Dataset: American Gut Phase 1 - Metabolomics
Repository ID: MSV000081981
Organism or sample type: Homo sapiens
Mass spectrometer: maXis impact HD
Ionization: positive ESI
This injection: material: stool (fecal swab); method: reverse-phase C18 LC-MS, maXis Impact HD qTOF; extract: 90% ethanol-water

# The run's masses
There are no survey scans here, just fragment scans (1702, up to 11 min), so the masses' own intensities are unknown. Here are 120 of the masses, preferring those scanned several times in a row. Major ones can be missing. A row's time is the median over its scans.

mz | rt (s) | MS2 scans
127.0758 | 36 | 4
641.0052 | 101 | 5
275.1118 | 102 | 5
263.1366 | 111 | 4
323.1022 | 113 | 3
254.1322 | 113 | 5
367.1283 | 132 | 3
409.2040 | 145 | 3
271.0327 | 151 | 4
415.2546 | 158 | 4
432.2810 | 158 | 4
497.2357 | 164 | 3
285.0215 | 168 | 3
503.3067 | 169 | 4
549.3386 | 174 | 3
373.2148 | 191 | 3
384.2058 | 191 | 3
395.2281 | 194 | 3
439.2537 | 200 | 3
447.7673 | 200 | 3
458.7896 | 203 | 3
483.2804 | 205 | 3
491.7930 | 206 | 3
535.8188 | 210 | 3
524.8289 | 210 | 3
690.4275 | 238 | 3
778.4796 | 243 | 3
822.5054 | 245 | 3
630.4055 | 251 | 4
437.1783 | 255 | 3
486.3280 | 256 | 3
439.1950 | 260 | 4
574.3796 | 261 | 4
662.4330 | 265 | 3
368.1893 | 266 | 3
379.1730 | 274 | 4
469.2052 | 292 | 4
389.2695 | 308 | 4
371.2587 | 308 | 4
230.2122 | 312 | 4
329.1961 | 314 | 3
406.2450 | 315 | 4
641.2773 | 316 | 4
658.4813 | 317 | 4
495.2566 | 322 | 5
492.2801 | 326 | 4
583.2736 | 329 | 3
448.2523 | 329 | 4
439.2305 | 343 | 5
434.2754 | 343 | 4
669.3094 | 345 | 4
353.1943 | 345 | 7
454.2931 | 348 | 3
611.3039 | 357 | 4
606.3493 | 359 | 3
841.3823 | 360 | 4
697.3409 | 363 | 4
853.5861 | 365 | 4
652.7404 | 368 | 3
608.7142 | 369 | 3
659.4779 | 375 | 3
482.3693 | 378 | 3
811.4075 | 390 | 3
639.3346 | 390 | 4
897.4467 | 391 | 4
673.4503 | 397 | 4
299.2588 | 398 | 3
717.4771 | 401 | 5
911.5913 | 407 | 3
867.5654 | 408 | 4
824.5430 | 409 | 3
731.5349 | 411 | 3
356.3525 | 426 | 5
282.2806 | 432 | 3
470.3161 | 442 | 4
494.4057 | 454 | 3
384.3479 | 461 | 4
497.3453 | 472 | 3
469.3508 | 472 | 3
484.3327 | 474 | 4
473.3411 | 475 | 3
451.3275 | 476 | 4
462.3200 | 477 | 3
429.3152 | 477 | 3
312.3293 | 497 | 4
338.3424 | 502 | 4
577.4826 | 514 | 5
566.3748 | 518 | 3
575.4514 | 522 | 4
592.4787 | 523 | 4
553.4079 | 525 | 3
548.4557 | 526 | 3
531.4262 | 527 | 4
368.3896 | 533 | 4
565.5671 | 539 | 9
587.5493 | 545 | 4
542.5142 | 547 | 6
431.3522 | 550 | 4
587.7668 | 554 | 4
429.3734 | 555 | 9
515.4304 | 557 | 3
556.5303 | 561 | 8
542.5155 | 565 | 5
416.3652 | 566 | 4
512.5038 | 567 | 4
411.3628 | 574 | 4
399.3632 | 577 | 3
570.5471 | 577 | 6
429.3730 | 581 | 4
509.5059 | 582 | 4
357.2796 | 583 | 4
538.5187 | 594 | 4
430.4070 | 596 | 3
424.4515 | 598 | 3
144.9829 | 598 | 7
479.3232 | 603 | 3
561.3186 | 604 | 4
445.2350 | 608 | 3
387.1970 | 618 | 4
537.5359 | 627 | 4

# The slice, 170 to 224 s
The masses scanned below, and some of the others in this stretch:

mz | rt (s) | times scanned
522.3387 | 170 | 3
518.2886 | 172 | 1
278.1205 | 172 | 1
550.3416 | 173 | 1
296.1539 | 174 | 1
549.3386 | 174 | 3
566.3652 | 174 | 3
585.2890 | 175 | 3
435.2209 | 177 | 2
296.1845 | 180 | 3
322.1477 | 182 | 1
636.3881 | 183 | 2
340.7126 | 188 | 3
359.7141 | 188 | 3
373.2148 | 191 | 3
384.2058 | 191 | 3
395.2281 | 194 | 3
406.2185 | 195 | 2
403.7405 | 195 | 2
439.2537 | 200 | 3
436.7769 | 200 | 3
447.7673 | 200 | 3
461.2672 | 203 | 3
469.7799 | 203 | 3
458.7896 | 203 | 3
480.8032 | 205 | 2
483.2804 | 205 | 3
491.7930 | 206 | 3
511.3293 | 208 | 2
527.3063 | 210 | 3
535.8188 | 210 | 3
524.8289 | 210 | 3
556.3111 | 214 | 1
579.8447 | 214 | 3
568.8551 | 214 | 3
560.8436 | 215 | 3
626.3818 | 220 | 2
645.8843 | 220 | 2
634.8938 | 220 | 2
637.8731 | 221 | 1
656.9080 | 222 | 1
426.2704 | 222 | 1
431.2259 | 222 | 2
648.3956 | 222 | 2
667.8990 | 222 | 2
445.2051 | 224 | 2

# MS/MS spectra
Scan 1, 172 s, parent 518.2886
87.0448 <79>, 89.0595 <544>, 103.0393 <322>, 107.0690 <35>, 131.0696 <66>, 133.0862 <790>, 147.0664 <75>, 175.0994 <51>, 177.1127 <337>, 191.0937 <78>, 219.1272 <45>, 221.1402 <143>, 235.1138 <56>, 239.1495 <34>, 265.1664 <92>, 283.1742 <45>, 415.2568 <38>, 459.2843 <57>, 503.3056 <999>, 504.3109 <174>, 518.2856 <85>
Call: By mass alone: 103.0393 C4H7O3+, 89.0595 C4H9O2+, 87.0448 C4H7O2+.

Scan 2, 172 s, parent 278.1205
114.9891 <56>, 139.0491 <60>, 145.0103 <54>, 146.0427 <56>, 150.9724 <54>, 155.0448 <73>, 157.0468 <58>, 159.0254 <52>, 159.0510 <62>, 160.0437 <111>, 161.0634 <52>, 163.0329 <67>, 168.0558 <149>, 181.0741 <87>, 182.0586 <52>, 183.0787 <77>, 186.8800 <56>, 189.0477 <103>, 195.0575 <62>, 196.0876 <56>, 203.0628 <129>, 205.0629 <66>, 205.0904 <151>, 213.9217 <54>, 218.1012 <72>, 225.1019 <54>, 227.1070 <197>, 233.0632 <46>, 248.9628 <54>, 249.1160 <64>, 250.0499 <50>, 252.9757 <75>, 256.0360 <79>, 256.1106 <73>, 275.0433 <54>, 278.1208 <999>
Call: Neutral losses: C2H7N to 233.0632. By mass alone: 155.0448 C6H7N2O3+, 139.0491 C6H7N2O2+.

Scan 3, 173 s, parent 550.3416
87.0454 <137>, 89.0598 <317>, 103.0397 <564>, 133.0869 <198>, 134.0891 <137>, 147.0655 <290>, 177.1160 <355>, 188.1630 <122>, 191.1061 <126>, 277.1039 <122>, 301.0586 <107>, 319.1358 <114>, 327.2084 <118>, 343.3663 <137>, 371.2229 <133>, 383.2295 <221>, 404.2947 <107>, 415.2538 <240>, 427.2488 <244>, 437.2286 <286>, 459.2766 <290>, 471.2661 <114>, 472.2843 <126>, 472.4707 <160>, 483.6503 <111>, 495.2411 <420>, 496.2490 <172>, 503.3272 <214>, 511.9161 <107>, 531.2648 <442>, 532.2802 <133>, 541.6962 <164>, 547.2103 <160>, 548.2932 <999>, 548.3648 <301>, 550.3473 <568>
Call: Neutral losses: C3H9NO2 to 459.2766. By mass alone: 103.0397 C4H7O3+, 89.0598 C4H9O2+.

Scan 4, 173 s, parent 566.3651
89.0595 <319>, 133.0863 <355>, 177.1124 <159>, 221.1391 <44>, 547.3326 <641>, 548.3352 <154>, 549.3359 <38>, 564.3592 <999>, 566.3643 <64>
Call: By mass alone: 89.0595 C4H9O2+.

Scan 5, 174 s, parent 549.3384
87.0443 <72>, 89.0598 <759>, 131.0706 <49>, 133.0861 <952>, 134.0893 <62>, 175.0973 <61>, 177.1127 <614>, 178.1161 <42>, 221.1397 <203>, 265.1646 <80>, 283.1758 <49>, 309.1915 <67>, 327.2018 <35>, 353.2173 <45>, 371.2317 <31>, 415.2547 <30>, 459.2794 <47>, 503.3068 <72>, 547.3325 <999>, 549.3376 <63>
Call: By mass alone: 89.0598 C4H9O2+, 87.0443 C4H7O2+.

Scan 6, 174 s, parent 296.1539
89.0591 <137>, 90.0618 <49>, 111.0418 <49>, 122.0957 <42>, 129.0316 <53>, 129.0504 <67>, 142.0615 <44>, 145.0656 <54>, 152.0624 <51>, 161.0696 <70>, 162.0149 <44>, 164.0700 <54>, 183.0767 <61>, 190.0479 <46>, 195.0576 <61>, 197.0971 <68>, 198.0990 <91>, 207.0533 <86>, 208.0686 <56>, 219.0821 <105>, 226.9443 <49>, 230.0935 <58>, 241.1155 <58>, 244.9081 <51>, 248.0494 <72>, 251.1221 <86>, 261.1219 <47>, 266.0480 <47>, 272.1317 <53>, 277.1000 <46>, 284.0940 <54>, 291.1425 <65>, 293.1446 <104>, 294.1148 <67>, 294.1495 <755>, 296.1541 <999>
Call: By mass alone: 89.0591 C4H9O2+.

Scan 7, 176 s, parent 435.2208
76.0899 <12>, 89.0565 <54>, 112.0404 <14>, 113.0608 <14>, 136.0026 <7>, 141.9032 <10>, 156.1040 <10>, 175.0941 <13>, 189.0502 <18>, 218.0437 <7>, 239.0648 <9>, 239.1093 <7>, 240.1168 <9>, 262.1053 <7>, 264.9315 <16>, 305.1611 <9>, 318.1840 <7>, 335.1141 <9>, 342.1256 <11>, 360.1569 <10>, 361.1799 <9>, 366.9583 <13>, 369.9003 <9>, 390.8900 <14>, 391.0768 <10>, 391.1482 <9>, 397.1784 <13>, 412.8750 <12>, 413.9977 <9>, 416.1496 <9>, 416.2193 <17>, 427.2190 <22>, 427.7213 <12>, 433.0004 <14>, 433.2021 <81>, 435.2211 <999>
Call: Tentative composition C18H36NaO10+. This ion alone may not settle the call.

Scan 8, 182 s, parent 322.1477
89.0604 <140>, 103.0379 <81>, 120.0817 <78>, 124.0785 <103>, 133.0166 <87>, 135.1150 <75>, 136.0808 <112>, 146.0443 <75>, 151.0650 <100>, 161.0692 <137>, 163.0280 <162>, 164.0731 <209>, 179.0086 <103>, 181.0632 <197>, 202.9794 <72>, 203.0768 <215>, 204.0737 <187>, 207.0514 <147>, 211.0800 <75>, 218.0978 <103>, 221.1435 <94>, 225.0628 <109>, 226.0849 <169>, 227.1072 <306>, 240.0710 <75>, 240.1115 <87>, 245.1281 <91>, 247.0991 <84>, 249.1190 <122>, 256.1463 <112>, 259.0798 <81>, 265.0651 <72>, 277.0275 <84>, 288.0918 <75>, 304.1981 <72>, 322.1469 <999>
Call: By mass alone: 103.0379 C4H7O3+, 89.0604 C4H9O2+.

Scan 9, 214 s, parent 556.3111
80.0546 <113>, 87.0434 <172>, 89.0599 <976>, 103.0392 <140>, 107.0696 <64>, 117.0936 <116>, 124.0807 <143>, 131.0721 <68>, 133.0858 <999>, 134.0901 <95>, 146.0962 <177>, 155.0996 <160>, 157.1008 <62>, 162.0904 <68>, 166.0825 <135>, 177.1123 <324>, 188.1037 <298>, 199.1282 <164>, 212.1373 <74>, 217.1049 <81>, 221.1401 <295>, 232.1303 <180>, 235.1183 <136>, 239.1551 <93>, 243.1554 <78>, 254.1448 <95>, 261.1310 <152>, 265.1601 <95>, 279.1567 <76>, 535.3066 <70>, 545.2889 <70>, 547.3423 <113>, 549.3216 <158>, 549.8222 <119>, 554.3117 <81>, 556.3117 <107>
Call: By mass alone: 157.1008 C12H13+, 146.0962 C10H12N+, 107.0696 C4H11O3+, 103.0392 C4H7O3+, 89.0599 C4H9O2+, 87.0434 C4H7O2+.

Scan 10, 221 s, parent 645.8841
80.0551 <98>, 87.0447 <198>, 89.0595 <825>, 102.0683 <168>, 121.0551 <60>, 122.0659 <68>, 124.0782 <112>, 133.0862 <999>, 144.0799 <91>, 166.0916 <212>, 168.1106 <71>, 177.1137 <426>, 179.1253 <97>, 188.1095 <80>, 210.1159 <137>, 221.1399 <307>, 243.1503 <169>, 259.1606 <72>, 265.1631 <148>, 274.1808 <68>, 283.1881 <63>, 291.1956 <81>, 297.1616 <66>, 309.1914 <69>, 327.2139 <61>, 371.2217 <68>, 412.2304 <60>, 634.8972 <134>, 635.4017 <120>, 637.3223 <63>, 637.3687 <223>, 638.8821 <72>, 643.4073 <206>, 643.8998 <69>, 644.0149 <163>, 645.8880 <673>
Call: By mass alone: 144.0799 C10H10N+, 89.0595 C4H9O2+, 87.0447 C4H7O2+.

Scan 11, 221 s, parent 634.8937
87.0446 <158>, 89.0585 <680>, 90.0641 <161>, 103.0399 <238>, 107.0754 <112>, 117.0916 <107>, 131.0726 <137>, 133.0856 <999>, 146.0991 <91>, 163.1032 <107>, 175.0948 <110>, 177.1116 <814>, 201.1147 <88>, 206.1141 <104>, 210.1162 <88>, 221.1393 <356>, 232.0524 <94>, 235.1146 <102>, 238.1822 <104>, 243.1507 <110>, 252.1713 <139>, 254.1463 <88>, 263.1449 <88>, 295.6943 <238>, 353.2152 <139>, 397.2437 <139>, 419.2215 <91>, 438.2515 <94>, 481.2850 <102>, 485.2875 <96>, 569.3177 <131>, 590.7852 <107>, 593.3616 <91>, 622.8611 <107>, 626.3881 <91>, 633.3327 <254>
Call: By mass alone: 117.0916 C6H13O2+, 87.0446 C4H7O2+.

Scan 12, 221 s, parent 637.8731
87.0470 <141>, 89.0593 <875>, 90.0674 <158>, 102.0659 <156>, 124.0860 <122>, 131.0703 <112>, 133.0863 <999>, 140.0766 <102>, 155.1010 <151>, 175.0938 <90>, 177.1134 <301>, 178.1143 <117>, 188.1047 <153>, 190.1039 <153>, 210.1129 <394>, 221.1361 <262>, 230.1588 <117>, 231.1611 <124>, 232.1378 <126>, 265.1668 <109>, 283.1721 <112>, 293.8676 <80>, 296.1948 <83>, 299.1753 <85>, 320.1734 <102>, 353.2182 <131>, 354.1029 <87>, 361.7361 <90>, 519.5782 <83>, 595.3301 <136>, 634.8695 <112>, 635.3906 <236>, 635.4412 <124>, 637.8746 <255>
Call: By mass alone: 131.0703 C6H11O3+, 124.0860 C6H10N3+, 89.0593 C4H9O2+.

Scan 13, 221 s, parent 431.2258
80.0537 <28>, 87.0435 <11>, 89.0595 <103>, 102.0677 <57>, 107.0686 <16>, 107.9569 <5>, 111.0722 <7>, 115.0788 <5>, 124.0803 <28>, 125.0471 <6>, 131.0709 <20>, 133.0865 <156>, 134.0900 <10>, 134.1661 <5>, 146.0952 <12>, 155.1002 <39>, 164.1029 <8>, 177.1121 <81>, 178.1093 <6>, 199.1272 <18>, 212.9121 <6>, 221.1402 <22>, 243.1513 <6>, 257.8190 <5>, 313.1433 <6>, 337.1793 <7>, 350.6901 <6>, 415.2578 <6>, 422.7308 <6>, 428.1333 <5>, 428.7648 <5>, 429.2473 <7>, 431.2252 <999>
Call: C19H36NaO9+; most likely C19H36O9 as [M+Na]+. No structure assigned. This ion alone may not settle the call. Confidence 0.84.
Peak assignments:
87.0435 = C4H7O2+
89.0595 = C4H9O2+
131.0709 = C6H11O3+
177.1121 = C8H17O4+
431.2252 = C19H36NaO9+ precursor

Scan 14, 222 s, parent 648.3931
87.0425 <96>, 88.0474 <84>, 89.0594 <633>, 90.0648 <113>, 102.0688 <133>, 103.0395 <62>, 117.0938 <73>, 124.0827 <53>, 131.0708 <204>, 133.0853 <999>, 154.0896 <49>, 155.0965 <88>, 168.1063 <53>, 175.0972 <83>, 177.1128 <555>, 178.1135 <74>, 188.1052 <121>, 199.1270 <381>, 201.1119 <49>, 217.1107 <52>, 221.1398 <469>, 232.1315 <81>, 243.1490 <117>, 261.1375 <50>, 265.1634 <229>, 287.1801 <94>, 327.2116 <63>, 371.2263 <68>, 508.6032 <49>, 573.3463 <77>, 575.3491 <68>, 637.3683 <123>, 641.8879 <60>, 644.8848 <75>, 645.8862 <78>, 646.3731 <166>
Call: Tentative composition C32H58NO12+. A better scan would help confirm this. Confidence 0.82.
Peak assignments:
89.0594 = C4H9O2+
103.0395 = C4H7O3+
131.0708 = C6H11O3+
175.0972 = C8H15O4+
177.1128 = C8H17O4+
201.1119 = C10H17O4+
221.1398 = C13H19NO2+•
232.1315 = C14H18NO2+
265.1634 = C12H25O6+
287.1801 = C22H23+
327.2116 = C25H27+
371.2263 = C16H35O9+

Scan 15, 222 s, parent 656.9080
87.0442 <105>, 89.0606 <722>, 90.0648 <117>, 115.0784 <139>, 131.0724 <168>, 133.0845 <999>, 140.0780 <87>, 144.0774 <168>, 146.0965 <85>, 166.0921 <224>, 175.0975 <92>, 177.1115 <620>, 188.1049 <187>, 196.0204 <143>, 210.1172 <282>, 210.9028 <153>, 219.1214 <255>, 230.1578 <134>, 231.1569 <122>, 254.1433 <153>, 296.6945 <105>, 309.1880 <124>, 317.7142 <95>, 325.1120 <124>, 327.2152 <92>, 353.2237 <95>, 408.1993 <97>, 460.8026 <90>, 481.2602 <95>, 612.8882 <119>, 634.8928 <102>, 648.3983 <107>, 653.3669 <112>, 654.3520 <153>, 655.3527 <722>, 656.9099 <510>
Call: By mass alone: 146.0965 C10H12N+, 87.0442 C4H7O2+.

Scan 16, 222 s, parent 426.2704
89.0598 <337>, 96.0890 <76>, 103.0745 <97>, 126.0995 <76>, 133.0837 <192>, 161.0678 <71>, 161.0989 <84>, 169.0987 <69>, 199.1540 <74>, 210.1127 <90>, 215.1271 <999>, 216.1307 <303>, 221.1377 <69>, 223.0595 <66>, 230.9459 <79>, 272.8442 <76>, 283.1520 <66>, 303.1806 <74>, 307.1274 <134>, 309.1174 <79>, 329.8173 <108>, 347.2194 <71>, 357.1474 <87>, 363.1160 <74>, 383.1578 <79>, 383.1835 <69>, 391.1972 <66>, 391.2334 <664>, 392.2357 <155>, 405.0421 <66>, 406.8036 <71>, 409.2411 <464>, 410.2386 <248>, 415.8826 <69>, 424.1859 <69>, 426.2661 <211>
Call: Appears at about the same time as scan 13, and the two masses fit one molecule, C19H36O9, as [M+Na]+ there and [M+NH4]+ here. Without that clue: Tentative composition C20H36N5O5+. Confidence 0.59.
Peak assignments:
103.0745 = C5H11O2+
199.1540 = C9H19N4O+
210.1127 = C11H16NO3+
215.1271 = C11H19O4+
223.0595 = C11H11O5+
391.2334 = C20H31N4O4+ (H2O + NH3 lost)
410.2386 = C19H32N5O5+ (CH4 lost)
426.2661 = C20H36N5O5+ precursor

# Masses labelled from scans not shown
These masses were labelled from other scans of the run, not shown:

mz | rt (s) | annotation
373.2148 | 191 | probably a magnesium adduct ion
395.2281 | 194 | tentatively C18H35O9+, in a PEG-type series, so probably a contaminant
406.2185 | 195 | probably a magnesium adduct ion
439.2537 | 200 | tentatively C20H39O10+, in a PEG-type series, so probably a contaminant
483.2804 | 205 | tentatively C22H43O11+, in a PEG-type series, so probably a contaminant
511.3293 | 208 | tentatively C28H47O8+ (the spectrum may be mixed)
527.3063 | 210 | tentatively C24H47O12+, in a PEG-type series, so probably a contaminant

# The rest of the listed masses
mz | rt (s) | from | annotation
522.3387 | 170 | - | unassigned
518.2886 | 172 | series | likely an ethoxylated polymer, one of a series 44.026 Da apart in neutral mass
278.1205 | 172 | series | likely an ethoxylated polymer, one of a series 44.026 Da apart in neutral mass
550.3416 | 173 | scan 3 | unassigned
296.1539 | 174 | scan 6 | unassigned
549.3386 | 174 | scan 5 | unassigned
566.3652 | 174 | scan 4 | unassigned
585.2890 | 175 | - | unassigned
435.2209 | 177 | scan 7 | tentatively C18H36NaO10+
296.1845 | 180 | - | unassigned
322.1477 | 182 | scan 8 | unassigned
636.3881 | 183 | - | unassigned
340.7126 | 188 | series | likely an ethoxylated polymer, one of a series 44.026 Da apart in neutral mass
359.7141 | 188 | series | likely an ethoxylated polymer, one of a series 44.026 Da apart in neutral mass
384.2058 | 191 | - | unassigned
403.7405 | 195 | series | likely an ethoxylated polymer, one of a series 44.026 Da apart in neutral mass
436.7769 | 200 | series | likely an ethoxylated polymer, one of a series 44.026 Da apart in neutral mass
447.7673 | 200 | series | likely an ethoxylated polymer, one of a series 44.026 Da apart in neutral mass
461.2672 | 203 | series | likely an ethoxylated polymer, one of a series 44.026 Da apart in neutral mass
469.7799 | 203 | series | likely an ethoxylated polymer, one of a series 44.026 Da apart in neutral mass
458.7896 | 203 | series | likely an ethoxylated polymer, one of a series 44.026 Da apart in neutral mass
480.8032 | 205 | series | likely an ethoxylated polymer, one of a series 44.026 Da apart in neutral mass
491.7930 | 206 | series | likely an ethoxylated polymer, one of a series 44.026 Da apart in neutral mass
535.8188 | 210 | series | likely an ethoxylated polymer, one of a series 44.026 Da apart in neutral mass
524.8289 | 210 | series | likely an ethoxylated polymer, one of a series 44.026 Da apart in neutral mass
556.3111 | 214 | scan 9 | unassigned
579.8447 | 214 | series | likely an ethoxylated polymer, one of a series 44.026 Da apart in neutral mass
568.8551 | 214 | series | likely an ethoxylated polymer, one of a series 44.026 Da apart in neutral mass
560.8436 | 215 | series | likely an ethoxylated polymer, one of a series 44.026 Da apart in neutral mass
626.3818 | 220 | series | likely an ethoxylated polymer, one of a series 44.026 Da apart in neutral mass
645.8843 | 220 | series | likely an ethoxylated polymer, one of a series 44.026 Da apart in neutral mass
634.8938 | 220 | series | likely an ethoxylated polymer, one of a series 44.026 Da apart in neutral mass
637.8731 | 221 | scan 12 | unassigned
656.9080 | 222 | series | likely an ethoxylated polymer, one of a series 44.026 Da apart in neutral mass
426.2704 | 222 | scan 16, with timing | tentatively C20H36N5O5+, though it may just be [M+NH4]+ of the molecule that gives 431.2259 (C19H36O9)
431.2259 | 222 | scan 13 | probably C19H36O9 [M+Na]+
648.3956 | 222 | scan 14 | tentatively C32H58NO12+, in a PEG-type series, so probably a contaminant
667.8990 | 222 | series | likely an ethoxylated polymer, one of a series 44.026 Da apart in neutral mass
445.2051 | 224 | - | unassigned